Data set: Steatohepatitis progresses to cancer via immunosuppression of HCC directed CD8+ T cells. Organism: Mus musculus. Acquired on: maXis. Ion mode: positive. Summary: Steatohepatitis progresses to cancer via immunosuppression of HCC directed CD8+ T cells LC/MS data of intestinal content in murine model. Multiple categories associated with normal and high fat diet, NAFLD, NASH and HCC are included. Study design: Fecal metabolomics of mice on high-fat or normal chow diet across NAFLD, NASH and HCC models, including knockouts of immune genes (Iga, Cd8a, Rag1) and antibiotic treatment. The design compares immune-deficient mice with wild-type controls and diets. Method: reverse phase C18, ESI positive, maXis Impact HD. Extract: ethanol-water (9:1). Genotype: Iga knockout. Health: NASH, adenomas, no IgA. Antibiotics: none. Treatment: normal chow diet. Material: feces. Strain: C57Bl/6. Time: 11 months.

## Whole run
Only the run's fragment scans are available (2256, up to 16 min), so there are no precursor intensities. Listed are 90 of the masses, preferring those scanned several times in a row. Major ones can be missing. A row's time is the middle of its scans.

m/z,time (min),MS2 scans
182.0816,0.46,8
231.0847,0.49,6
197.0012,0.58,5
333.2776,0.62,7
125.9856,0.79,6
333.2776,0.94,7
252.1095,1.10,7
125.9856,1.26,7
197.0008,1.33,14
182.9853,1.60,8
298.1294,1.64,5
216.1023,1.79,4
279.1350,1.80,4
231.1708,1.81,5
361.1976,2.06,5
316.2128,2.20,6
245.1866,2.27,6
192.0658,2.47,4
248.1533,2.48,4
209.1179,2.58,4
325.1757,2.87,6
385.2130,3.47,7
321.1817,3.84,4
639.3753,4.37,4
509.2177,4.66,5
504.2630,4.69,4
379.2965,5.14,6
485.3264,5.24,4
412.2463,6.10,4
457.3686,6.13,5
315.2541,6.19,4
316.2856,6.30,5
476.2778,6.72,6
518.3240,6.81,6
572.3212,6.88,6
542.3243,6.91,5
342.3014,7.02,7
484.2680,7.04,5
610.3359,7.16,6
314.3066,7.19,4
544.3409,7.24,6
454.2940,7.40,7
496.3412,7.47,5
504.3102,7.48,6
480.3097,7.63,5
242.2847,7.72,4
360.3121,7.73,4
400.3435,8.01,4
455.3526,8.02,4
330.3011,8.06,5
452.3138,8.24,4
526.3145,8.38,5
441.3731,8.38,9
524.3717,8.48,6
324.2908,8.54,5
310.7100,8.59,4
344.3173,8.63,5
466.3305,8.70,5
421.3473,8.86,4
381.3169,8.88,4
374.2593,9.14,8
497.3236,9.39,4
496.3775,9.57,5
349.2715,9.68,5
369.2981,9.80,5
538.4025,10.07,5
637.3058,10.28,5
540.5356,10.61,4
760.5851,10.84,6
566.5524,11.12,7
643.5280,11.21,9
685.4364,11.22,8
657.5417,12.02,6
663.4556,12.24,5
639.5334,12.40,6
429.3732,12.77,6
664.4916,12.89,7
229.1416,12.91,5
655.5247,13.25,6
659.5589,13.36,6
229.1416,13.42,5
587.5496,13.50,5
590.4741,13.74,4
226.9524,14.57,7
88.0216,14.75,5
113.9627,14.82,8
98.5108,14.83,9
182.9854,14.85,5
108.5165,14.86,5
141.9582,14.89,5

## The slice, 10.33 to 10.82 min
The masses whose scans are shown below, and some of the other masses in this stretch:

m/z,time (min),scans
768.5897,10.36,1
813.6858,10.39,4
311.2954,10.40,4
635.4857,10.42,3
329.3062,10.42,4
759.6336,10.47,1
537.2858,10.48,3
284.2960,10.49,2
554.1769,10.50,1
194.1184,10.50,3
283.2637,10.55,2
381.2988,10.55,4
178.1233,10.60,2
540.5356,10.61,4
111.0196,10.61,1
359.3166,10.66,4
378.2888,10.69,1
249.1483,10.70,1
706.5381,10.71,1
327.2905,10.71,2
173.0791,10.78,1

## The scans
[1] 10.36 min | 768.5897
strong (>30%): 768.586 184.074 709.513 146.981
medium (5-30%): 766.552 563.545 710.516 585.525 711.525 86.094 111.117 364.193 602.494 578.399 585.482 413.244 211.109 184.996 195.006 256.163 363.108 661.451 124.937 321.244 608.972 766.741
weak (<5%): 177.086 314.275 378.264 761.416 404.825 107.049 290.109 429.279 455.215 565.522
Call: Tentative composition C42H84NNaO7P+. (p = 0.75). Likely class: Glycerophospholipids.
Peak assignments:
107.049 = C7H7O+
111.117 = C8H15+
146.981 = C2H5NaO4P+
184.996 = C5H7NaO4P+
321.244 = C20H33O3+
378.264 = C22H36NO4+
563.545 = C40H69N+•
709.513 = C39H75NaO7P+ (loss of C3H9N)
711.525 = C39H77NaO7P+ (loss of C3H7N)
768.586 = precursor

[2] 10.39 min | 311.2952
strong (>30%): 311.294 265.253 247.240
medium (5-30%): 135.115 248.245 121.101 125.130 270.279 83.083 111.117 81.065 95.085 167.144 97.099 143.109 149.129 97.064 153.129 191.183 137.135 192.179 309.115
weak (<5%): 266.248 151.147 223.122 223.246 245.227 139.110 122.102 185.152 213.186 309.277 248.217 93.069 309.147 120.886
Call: [M+H]+ of FA 18:1 ethyl ester, C20H38O2. This scan alone may not settle the call. (p = 0.93).
Peak assignments:
93.069 = C7H9+
95.085 = C7H11+
97.064 = C6H9O+
111.117 = C8H15+
121.101 = C9H13+
151.147 = C11H19+ (loss of C9H20O2)
213.186 = C13H25O2+ (loss of C7H14)
245.227 = C18H29+
247.240 = C18H31+
265.253 = C18H33O+ (loss of C2H6O)
311.294 = precursor

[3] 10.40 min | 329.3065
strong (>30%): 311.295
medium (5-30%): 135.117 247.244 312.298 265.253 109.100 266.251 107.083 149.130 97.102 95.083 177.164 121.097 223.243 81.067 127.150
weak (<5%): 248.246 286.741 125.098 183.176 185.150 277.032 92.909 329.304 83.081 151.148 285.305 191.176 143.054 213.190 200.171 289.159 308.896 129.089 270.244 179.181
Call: Composition C20H41O3+; not identified further. This scan alone may not settle the call. (p = 0.98).
Chance of each structure for C20H40O3 [M+H]+:
Glycol stearate, CCCCCCCCCCCCCCCCCC(=O)OCCO, p=0.31
2-hydroxybutyl hexadecanoate, CCCCCCCCCCCCCCCC(=O)OCC(O)CC, p=0.09
ethyl 12-hydroxyoctadecanoate, CCCCCCC(O)CCCCCCCCCCC(=O)OCC, p=0.04
none of these, p=0.56
Peak assignments:
97.102 = C7H13+
109.100 = C8H13+
135.117 = C10H15+
151.148 = C11H19+
177.164 = C13H21+
223.243 = C16H31+ (loss of C4H10O3)
265.253 = C18H33O+
311.295 = C20H39O2+ (loss of H2O)
329.304 = precursor

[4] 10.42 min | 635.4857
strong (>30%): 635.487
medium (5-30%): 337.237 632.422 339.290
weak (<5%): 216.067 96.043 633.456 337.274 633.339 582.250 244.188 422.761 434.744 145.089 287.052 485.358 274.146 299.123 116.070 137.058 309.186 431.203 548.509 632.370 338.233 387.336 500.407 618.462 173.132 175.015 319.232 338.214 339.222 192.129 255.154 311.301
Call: Tentative composition C36H68NaO7+. This scan alone may not settle the call.

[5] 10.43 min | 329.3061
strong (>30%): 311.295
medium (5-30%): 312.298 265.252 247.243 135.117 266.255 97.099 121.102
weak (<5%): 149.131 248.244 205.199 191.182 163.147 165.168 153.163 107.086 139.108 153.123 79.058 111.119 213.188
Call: Ion C20H41O3+, likely [M+H]+ of C20H40O3; structure open. This scan alone may not settle the call. (p = 0.73).
Chance of each structure for C20H40O3 [M+H]+:
Glycol stearate, CCCCCCCCCCCCCCCCCC(=O)OCCO, p=0.30
15-hydroxyicosanoic acid, CCCCCC(O)CCCCCCCCCCCCCC(=O)O, p=0.05
3-hydroxyeicosanoate, CCCCCCCCCCCCCCCCCC(O)CC(=O)O, p=0.04
none of these, p=0.61
Peak assignments:
121.102 = C9H13+
135.117 = C10H15+
247.243 = C18H31+
265.252 = C18H33O+
311.295 = C20H39O2+ (loss of H2O)

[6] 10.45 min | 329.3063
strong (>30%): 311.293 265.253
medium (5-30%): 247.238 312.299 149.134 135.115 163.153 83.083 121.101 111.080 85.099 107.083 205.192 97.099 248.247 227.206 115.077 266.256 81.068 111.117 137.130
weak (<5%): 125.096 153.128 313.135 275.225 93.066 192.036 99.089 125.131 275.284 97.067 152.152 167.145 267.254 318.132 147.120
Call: Ion C20H41O3+, likely [M+H]+ of C20H40O3; structure open. This scan alone may not settle the call. (p = 0.73).
Chance of each structure for C20H40O3 [M+H]+:
Glycol stearate, CCCCCCCCCCCCCCCCCC(=O)OCCO, p=0.30
15-hydroxyicosanoic acid, CCCCCC(O)CCCCCCCCCCCCCC(=O)O, p=0.05
3-hydroxyeicosanoate, CCCCCCCCCCCCCCCCCC(O)CC(=O)O, p=0.04
none of these, p=0.61
Peak assignments:
111.080 = C7H11O+
111.117 = C8H15+
121.101 = C9H13+
125.096 = C8H13O+
153.128 = C10H17O+
265.253 = C18H33O+
311.293 = C20H39O2+ (loss of H2O)

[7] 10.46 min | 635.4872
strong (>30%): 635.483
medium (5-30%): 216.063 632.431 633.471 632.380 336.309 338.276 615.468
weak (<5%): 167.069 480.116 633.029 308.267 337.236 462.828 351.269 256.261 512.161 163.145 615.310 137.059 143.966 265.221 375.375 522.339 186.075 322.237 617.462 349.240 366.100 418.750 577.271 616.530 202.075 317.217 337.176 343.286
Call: Tentative composition C36H68NaO7+. This scan alone may not settle the call.

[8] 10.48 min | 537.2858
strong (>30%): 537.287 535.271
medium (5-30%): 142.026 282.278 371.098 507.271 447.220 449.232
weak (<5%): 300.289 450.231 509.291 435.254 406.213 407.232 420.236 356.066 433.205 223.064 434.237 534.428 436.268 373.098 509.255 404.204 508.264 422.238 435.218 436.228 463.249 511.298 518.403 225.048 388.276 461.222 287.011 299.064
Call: Tentative composition C33H37N4O3+.

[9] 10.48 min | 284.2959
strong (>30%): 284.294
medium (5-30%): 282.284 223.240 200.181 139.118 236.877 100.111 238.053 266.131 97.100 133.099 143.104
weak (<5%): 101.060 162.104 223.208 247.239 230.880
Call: Ion C18H38NO+, likely [M+H]+ of C18H37NO; structure open.

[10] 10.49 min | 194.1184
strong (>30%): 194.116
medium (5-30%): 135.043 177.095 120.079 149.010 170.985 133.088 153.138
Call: Ion C11H16NO2+, likely [M+H]+ of C11H15NO2; structure open.

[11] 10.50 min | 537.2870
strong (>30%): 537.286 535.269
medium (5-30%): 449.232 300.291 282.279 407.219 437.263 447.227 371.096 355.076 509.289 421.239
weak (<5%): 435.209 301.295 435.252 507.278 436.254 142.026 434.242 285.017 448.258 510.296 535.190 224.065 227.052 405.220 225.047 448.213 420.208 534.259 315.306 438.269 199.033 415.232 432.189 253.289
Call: Tentative composition C33H37N4O3+.

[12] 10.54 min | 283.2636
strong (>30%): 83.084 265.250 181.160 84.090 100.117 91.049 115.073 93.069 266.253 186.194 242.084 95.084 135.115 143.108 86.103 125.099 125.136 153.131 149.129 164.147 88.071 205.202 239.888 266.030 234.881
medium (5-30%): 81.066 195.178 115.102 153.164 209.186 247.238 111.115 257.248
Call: Composition C18H35O2+; not identified further. Some main peaks are unassigned, so the spectrum may be mixed.

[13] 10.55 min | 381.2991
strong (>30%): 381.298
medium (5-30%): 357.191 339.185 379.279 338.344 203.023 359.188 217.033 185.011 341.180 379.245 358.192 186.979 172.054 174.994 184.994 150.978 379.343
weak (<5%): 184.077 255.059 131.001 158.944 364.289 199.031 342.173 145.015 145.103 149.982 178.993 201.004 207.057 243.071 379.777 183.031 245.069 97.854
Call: Tentative composition C21H42NaO4+. This scan alone may not settle the call.

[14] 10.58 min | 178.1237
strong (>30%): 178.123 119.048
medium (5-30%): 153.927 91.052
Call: Composition C11H16NO+; not identified further. This scan alone may not settle the call.

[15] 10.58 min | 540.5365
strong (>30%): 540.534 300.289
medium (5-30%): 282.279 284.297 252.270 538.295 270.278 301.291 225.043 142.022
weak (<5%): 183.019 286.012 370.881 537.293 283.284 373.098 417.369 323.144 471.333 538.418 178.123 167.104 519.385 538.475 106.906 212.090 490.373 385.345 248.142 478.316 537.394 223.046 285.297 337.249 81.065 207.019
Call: Tentative composition C34H70NO3+. (p = 0.81).
Peak assignments:
252.270 = C17H34N+
270.278 = C17H36NO+
282.279 = C18H36NO+
284.297 = C18H38NO+
300.289 = C18H38NO2+
540.534 = precursor

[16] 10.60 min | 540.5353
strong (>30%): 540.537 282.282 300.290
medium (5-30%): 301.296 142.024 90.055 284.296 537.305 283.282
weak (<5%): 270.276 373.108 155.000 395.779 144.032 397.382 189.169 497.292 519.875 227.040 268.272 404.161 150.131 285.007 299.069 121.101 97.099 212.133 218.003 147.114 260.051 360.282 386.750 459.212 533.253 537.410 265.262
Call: Tentative composition C34H70NO3+.

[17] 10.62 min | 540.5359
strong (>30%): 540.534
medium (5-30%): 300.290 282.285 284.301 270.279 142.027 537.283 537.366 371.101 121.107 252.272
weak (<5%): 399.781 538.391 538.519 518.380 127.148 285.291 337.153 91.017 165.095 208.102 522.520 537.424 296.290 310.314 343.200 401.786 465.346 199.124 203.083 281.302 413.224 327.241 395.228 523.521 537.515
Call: Tentative composition C34H70NO3+.

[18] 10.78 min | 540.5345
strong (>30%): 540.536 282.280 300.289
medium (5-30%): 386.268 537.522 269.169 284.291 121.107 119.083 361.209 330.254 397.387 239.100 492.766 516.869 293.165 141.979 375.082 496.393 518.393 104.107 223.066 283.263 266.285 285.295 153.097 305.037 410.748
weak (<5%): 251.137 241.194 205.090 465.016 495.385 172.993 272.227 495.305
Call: Tentative composition C34H70NO3+.

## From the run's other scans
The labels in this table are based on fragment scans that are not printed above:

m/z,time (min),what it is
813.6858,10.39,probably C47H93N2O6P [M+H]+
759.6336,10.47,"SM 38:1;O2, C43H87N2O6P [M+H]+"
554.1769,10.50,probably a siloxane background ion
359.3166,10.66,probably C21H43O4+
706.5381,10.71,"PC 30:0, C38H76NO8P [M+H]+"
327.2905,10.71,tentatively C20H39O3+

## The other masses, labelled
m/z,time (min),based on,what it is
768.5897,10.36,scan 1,tentatively C42H84NNaO7P+
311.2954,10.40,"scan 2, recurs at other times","likely FA 18:1 ethyl ester, C20H38O2 [M+H]+ (perhaps background, or a peak's tail)"
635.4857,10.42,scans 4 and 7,tentatively C36H68NaO7+
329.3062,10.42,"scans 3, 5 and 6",probably C20H40O3 [M+H]+
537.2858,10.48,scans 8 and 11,tentatively C33H37N4O3+
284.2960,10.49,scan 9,probably C18H37NO [M+H]+
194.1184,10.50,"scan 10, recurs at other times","probably C11H15NO2 [M+H]+ (perhaps background, or a peak's tail)"
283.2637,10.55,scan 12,probably C18H35O2+ (the spectrum may be mixed)
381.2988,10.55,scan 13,tentatively C21H42NaO4+
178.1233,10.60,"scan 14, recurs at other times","probably C11H16NO+ (perhaps background, or a peak's tail)"
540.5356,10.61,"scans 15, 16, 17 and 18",tentatively C34H70NO3+
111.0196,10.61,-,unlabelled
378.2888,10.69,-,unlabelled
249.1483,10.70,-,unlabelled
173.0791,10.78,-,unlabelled